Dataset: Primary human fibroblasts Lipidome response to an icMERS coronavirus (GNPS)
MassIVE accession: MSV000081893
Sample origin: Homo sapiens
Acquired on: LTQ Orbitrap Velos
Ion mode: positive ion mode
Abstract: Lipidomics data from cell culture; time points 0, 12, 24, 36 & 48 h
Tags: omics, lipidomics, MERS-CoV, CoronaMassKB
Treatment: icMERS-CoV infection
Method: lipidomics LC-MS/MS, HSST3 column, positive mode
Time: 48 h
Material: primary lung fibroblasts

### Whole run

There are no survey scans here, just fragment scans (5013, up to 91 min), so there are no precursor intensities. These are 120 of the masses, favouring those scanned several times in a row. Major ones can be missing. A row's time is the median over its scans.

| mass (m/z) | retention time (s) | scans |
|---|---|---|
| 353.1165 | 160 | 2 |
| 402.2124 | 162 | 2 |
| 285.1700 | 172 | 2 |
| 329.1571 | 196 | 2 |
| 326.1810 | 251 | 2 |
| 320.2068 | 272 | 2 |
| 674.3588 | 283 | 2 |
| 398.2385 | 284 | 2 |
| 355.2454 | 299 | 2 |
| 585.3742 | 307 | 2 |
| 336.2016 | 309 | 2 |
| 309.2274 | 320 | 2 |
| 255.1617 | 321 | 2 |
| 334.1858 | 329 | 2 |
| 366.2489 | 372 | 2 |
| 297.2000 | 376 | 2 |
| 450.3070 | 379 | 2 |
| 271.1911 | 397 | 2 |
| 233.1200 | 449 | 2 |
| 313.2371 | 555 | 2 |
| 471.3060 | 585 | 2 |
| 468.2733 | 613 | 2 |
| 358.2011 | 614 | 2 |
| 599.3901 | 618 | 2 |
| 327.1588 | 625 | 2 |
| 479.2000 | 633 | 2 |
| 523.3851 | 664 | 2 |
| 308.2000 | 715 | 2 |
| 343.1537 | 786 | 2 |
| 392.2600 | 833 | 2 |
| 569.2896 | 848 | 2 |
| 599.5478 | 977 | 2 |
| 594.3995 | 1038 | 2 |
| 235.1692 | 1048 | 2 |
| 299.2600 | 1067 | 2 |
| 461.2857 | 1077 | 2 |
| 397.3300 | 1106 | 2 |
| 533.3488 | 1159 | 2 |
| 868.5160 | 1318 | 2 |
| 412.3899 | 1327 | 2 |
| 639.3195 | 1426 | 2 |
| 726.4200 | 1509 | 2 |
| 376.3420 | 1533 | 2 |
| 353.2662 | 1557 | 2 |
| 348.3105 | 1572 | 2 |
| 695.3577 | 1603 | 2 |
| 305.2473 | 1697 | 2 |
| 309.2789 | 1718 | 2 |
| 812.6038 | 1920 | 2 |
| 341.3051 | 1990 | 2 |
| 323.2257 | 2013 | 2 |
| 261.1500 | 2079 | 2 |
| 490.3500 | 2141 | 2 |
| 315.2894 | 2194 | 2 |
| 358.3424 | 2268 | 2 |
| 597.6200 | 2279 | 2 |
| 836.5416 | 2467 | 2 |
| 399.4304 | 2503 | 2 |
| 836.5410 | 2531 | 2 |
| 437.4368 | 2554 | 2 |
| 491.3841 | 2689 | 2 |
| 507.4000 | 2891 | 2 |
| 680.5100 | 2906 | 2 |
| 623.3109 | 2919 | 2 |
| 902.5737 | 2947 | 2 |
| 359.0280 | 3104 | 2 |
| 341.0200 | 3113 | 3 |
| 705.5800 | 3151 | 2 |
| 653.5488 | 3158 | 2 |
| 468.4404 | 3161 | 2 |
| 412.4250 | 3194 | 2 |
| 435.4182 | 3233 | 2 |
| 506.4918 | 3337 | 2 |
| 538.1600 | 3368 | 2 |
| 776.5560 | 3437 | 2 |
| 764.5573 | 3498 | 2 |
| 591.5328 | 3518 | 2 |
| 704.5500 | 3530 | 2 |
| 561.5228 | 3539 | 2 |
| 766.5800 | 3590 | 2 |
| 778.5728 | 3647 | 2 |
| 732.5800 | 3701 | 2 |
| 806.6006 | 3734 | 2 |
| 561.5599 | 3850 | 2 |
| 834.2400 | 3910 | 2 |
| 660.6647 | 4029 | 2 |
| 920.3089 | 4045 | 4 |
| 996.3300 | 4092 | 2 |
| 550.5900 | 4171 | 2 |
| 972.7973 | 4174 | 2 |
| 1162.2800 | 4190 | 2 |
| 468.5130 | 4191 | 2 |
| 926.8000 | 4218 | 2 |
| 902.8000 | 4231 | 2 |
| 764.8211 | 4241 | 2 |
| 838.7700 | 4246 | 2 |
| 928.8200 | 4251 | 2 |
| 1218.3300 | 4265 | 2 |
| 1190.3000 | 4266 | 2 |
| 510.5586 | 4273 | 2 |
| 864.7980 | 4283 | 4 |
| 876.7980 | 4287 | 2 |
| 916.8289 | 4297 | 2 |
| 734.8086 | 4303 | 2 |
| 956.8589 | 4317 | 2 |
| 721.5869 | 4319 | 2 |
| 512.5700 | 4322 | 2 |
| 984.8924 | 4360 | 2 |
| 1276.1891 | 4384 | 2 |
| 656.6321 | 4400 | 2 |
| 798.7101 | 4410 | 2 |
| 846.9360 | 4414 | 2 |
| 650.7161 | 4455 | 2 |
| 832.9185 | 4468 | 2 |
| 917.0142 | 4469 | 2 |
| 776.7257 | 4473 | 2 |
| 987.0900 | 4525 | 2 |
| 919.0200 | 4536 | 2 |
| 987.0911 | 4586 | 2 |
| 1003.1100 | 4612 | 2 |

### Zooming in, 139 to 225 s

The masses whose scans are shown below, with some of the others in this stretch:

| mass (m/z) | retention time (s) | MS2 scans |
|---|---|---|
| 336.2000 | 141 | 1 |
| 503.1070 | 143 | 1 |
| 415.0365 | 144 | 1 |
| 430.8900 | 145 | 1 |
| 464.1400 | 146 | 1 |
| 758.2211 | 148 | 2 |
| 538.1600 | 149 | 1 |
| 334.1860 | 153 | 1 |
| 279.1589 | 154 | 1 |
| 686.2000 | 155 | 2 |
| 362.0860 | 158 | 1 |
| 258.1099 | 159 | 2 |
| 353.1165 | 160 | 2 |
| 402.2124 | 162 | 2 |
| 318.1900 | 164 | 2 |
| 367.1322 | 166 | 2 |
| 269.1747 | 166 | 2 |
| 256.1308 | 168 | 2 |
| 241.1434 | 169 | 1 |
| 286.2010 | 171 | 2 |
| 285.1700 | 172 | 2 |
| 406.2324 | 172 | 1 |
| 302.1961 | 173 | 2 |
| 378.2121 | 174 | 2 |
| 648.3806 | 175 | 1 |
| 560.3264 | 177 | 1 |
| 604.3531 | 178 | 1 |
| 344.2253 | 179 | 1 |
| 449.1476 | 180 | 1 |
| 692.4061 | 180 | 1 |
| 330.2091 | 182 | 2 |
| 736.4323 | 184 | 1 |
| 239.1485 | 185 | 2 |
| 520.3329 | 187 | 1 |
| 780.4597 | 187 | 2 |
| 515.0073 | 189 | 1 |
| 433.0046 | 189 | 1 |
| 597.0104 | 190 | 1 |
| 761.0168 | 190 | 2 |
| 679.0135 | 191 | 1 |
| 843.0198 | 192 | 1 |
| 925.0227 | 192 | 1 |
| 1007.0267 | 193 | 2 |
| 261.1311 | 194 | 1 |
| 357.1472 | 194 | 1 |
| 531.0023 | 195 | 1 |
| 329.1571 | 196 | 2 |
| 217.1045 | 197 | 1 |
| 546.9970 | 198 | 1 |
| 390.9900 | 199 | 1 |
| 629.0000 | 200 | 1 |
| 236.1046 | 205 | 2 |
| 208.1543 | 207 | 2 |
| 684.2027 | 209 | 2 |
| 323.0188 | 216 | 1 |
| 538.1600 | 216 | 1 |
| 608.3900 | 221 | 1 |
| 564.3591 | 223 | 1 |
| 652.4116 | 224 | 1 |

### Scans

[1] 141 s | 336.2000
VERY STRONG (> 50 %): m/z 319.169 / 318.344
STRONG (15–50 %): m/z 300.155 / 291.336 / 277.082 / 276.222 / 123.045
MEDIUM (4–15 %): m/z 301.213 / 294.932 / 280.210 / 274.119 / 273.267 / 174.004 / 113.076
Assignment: Best ion formula, uncertain: C15H30NO7+. Another ion of the same compound would help confirm this. Much of the strong signal is not assigned to this ion.

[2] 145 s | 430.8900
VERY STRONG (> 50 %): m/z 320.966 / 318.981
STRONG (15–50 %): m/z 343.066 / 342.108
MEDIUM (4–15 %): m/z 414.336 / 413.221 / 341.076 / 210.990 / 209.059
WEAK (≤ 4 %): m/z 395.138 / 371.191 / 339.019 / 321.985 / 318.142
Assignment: Reads as inorganic or metal-containing ion. This scan alone may not settle the call. (p = 0.51)

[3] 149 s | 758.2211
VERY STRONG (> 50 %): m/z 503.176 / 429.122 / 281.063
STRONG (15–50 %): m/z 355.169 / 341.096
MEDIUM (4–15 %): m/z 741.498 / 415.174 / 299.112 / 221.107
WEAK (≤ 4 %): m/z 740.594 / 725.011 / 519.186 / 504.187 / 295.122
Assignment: Reads as siloxane background ion. This scan alone may not settle the call. (p = 0.93)

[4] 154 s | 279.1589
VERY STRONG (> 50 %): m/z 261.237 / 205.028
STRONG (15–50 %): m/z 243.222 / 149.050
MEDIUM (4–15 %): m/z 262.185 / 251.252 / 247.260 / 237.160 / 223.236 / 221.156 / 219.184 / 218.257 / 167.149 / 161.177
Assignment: Composition C16H23O4+; not identified further. This scan alone may not settle the call. Much of the strong signal is not assigned to this ion.

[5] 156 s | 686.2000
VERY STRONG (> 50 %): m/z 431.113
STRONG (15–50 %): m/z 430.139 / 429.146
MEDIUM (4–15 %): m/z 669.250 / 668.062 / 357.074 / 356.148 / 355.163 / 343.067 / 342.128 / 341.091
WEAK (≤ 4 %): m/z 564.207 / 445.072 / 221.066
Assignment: Reads as siloxane background ion. This scan alone may not settle the call. (p = 0.93)

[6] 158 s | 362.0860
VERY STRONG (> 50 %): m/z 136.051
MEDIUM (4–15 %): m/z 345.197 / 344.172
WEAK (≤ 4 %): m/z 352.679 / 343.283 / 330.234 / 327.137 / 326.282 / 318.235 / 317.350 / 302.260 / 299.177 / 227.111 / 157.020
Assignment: Ranked ion formulas (unconfirmed): C17H16NO8+, score 0.19. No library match.

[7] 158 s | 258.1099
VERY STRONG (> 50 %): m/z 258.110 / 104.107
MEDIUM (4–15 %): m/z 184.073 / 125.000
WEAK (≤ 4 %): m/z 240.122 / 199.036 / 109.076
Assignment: Small ions: 104.107 C5H14NO+. Ranked ion formulas (unconfirmed): C8H21NO6P+, score 0.28; C10H21KNO4+, score 0.08. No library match.

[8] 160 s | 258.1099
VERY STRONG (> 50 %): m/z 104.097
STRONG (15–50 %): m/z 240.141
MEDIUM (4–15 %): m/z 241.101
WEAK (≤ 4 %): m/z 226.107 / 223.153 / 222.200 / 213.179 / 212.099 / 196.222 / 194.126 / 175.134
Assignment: Composition C8H21NO6P+; not identified further. This scan alone may not settle the call. Much of the strong signal is not assigned to this ion.

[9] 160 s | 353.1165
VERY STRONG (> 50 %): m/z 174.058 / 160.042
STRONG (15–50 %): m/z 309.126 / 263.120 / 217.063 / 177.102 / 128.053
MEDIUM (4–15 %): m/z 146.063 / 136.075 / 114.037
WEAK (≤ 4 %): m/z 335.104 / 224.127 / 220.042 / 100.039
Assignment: [M+H]+ of C16H20N2O5S; best candidate, uncertain: Benzylpenicilloic acid, CC1(C)SC(C(NC(=O)Cc2ccccc2)C(=O)O)NC1C(=O)O. (p = 0.68).
Peaks: 309.126 = C15H21N2O3S+; 263.120 = C14H19N2OS+; 217.063 = C8H13N2O3S+; 177.102 = C10H13N2O+; 174.058 = C7H12NO2S+; 160.042 = C6H10NO2S+; 146.063 = C6H12NOS+; 136.075 = C8H10NO+; 128.053 = C6H10NS+; 114.037 = C5H8NS+
Ranked candidates for C16H20N2O5S [M+H]+: Benzylpenicilloic acid, CC1(C)SC(C(NC(=O)Cc2ccccc2)C(=O)O)NC1C(=O)O, p=0.68; CC1(C)C(C(=O)O)N2C(=O)C(NC(=O)Cc3ccccc3)C2[SH]1O, p=0.07; something else, p=0.25

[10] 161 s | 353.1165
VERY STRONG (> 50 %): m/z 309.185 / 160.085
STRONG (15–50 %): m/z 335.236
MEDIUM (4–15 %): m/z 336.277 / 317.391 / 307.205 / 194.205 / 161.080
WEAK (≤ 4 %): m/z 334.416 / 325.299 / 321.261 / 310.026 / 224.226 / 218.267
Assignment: Composition C16H21N2O5S+; not identified further. This scan alone may not settle the call. Much of the strong signal is not assigned to this ion.

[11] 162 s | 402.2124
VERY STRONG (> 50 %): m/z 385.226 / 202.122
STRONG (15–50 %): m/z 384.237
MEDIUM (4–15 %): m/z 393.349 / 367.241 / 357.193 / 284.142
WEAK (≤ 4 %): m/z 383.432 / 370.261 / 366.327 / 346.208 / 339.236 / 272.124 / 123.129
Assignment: Composition C19H32NO8+; not identified further. This scan alone may not settle the call. Much of the strong signal is not assigned to this ion.

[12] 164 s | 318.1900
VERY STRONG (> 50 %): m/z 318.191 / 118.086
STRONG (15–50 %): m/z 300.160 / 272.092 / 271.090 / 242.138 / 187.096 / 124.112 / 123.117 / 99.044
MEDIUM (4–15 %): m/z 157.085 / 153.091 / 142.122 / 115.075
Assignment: Best ion formula, uncertain: C15H28NO6+. This scan alone may not settle the call. (p = 0.86).
Peaks: 318.191 = C15H28NO6+ (precursor); 242.138 = C12H20NO4+; 187.096 = C9H15O4+; 157.085 = C8H13O3+; 153.091 = C9H13O2+; 123.117 = C9H15+; 115.075 = C6H11O2+; 99.044 = C5H7O2+

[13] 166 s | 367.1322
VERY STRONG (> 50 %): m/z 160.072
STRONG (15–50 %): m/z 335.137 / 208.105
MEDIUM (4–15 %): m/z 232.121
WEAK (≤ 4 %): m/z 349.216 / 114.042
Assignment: [M+H]+ of C17H22N2O5S; best candidate, uncertain: COC(=O)C(NC(=O)Cc1ccccc1)C1NC(C(=O)O)C(C)(C)S1. This scan alone may not settle the call. (p = 0.67).
Ranked candidates for C17H22N2O5S [M+H]+: COC(=O)C(NC(=O)Cc1ccccc1)C1NC(C(=O)O)C(C)(C)S1, p=0.67; something else, p=0.33

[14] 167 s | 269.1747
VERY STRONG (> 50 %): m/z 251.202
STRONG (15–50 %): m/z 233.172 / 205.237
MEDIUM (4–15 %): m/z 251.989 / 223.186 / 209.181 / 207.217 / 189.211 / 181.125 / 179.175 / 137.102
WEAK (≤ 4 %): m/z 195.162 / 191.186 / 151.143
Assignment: Composition C15H25O4+; not identified further. This scan alone may not settle the call. Much of the strong signal is not assigned to this ion.

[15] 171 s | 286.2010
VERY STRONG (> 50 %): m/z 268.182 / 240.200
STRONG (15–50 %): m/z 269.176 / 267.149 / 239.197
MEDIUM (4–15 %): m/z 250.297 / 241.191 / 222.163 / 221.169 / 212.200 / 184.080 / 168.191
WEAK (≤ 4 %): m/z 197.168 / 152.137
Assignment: Best ion formula, uncertain: C15H28NO4+. Much of the strong signal is not assigned to this ion.

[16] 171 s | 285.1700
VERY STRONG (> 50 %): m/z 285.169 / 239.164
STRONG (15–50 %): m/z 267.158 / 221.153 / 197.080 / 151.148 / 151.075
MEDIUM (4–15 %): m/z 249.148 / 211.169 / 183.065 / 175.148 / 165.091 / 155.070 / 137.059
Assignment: Likely formula C15H24O5 ([M+H]+, ion C15H25O5+). (p = 0.95).
Peaks: 285.169 = C15H25O5+ (precursor); 267.158 = C15H23O4+; 249.148 = C15H21O3+; 239.164 = C14H23O3+; 221.153 = C14H21O2+; 211.169 = C13H23O2+; 197.080 = C10H13O4+; 183.065 = C9H11O4+; 175.148 = C13H19+; 165.091 = C10H13O2+; 155.070 = C8H11O3+; 151.148 = C11H19+; 151.075 = C9H11O2+; 137.059 = C8H9O2+
Ranked candidates for C15H24O5 [M+H]+: CCCCC(C)CCCC1=C(O)C(CC(=O)O)OC1=O, p=0.10; something else, p=0.90

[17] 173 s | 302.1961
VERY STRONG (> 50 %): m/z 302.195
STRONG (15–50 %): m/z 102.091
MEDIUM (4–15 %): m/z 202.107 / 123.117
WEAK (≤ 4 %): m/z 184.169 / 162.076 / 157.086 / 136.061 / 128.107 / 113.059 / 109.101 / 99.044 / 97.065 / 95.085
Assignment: [M+H]+ of C15H27NO5; a weak lead is CC1(C)CC(OC(=O)CCC(=O)O)CC(C)(C)N1CCO or something close to it. (p = 0.50).
Peaks: 302.195 = C15H28NO5+ (precursor); 202.107 = C9H16NO4+; 184.169 = C11H22NO+; 162.076 = C6H12NO4+; 123.117 = C9H15+; 102.091 = C5H12NO+; 99.044 = C5H7O2+

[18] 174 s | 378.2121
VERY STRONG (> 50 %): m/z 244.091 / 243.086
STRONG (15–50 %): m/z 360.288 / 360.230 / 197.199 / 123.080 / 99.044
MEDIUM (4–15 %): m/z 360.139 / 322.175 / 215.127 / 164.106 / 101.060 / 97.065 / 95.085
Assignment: Best ion formula, uncertain: C17H32NO8+. The call may need more than this one scan.

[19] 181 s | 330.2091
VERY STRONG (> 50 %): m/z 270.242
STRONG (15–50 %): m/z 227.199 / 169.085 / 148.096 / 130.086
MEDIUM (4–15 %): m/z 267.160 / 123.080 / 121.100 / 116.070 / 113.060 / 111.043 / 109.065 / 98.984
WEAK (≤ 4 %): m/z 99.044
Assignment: Ranked ion formulas (unconfirmed): C17H32NO3S+, score 0.66. Top candidate: [M+H]+ of C17H31NO3S. If C17H32NO3S+: assigned ions: 270.242 C16H32NO2+, 227.199 C14H27O2+, 169.085 C9H13O3+, 148.096 C6H14NO3+, 130.086 C6H12NO2+, 123.080 C8H11O+, 121.100 C9H13+, 116.070 C5H10NO2+, 113.060 C6H9O2+, 111.043 C6H7O2+, 109.065 C7H9O+. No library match.

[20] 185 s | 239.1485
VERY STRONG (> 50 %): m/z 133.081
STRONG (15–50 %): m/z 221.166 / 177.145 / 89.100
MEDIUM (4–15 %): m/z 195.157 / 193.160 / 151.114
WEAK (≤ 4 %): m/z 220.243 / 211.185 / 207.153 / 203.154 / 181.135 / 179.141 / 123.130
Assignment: Composition C10H23O6+; not identified further. This scan alone may not settle the call. Much of the strong signal is not assigned to this ion.

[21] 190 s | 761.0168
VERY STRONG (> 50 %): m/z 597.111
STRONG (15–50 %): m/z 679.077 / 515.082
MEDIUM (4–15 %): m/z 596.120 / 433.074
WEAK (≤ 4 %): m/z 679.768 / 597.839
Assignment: Probably not a sample metabolite as such: salt cluster ion, C18H27O18Na10+. This scan alone may not settle the call. (p = 0.84)

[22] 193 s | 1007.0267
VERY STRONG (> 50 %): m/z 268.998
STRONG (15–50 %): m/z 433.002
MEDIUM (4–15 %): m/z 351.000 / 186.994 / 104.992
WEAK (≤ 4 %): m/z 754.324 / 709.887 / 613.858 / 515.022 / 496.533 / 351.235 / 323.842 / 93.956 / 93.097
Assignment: Probably not a sample metabolite as such: salt cluster ion, C24H36O24Na13+. (p = 0.54)

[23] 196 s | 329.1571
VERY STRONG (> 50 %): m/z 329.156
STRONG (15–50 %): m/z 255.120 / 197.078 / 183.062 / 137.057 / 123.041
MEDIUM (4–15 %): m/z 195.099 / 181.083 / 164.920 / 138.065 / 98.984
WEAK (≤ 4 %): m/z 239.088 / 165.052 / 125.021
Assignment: Likely formula C14H26O7 ([M+Na]+, ion C14H26NaO7+). (p = 0.72).
Peaks: 329.156 = C14H26NaO7+ (precursor); 255.120 = C11H20NaO5+; 239.088 = C10H16NaO5+; 197.078 = C8H14NaO4+; 195.099 = C9H16NaO3+; 183.062 = C7H12NaO4+; 181.083 = C8H14NaO3+; 165.052 = C7H10NaO3+; 137.057 = C6H10NaO2+; 125.021 = C4H6NaO3+; 123.041 = C5H8NaO2+

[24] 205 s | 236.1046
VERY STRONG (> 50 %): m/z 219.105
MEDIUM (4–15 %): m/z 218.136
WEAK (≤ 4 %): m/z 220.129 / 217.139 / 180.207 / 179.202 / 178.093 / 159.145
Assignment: Ranked ion formulas (unconfirmed): C16H14NO+, score 0.48. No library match.

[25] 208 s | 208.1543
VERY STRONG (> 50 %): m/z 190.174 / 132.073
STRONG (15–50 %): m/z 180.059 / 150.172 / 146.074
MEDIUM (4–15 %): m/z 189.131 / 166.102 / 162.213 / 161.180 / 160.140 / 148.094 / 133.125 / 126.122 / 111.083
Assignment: Composition C9H22NO4+; not identified further. This scan alone may not settle the call. Much of the strong signal is not assigned to this ion.

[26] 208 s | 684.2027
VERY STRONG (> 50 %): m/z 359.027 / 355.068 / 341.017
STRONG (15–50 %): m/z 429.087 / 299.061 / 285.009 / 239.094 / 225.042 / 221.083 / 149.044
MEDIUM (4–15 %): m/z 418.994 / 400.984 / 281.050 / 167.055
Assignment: Reads as siloxane background ion. (p = 0.95)

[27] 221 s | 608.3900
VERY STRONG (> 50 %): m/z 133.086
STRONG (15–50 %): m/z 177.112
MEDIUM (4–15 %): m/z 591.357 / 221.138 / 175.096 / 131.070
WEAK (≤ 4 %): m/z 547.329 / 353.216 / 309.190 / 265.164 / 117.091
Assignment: Ranked ion formulas (unconfirmed): C32H54N3O8+, score 0.09. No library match.

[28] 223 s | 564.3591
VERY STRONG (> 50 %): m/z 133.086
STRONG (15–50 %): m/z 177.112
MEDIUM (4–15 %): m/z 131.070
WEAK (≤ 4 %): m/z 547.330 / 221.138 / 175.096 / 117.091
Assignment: [M+NH4]+ of C24H50O13: dodecaethylene glycol, OCCOCCOCCOCCOCCOCCOCCOCCOCCOCCOCCOCCO. (p = 0.92).
Peaks: 177.112 = C8H17O4+ (*CCOCCOCCOCCO); 133.086 = C6H13O3+ (*CCOCCOCCO); 131.070 = C6H11O3+
Ranked candidates for C24H50O13 [M+NH4]+: dodecaethylene glycol, OCCOCCOCCOCCOCCOCCOCCOCCOCCOCCOCCOCCO, p=0.92; something else, p=0.08

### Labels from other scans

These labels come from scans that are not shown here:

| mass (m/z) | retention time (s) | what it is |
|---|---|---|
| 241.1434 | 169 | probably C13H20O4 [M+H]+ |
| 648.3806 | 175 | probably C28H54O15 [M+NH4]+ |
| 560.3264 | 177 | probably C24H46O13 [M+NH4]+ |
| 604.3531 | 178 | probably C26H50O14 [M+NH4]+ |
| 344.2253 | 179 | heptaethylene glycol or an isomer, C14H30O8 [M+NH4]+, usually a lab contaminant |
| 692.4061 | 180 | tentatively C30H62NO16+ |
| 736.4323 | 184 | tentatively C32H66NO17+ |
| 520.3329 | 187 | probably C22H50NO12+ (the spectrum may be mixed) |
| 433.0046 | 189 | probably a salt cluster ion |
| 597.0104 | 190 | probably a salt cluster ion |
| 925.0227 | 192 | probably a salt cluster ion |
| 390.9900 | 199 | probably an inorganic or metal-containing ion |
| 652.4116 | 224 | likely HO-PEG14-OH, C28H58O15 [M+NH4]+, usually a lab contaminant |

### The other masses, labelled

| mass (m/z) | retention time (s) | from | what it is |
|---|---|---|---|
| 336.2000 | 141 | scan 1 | tentatively C15H30NO7+ (the spectrum may be mixed) |
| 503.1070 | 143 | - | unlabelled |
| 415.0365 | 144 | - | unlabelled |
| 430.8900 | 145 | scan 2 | probably an inorganic or metal-containing ion |
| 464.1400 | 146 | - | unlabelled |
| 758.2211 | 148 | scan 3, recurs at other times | probably a siloxane background ion (perhaps background, or a peak's tail) |
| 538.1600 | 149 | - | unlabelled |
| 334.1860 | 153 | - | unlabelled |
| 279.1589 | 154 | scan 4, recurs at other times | probably C16H23O4+ (the spectrum may be mixed) (perhaps background, or a peak's tail) |
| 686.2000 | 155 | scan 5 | probably a siloxane background ion |
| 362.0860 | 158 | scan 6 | unlabelled |
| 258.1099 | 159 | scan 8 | probably C8H21NO6P+ (the spectrum may be mixed) |
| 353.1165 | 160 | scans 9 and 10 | tentatively Benzylpenicilloic acid, C16H20N2O5S [M+H]+ |
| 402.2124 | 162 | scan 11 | probably C19H32NO8+ (the spectrum may be mixed) |
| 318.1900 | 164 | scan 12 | tentatively C15H28NO6+ |
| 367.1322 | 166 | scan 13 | tentatively COC(=O)C(NC(=O)Cc1ccccc1)C1NC(C(=O)O)C(C)(C)S1, C17H22N2O5S [M+H]+ |
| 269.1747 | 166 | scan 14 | probably C15H25O4+ (the spectrum may be mixed) |
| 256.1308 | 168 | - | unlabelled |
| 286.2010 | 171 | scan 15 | tentatively C15H28NO4+ (the spectrum may be mixed) |
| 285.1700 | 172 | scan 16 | probably C15H24O5 [M+H]+ |
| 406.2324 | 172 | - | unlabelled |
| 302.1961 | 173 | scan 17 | tentatively CC1(C)CC(OC(=O)CCC(=O)O)CC(C)(C)N1CCO or an isomer, C15H27NO5 [M+H]+, usually a lab contaminant |
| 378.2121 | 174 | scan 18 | tentatively C17H32NO8+ |
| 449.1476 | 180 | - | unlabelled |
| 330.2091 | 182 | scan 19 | unlabelled |
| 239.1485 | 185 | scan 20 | probably C10H23O6+ (the spectrum may be mixed) |
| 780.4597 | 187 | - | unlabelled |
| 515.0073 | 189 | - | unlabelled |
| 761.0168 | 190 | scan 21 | probably a salt cluster ion |
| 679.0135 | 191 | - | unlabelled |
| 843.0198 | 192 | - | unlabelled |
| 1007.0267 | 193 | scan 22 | probably a salt cluster ion |
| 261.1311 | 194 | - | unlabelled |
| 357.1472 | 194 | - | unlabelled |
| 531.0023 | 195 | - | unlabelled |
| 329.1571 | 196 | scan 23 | probably C14H26O7 [M+Na]+ |
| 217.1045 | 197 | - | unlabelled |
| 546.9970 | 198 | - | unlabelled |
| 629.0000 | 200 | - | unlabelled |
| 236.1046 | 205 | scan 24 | unlabelled |
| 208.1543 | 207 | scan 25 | probably C9H22NO4+ (the spectrum may be mixed) |
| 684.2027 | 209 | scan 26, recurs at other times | probably a siloxane background ion (perhaps background, or a peak's tail) |
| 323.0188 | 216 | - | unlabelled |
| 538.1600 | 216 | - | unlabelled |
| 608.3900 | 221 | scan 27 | unlabelled |
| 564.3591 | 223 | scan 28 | dodecaethylene glycol, C24H50O13 [M+NH4]+, usually a lab contaminant |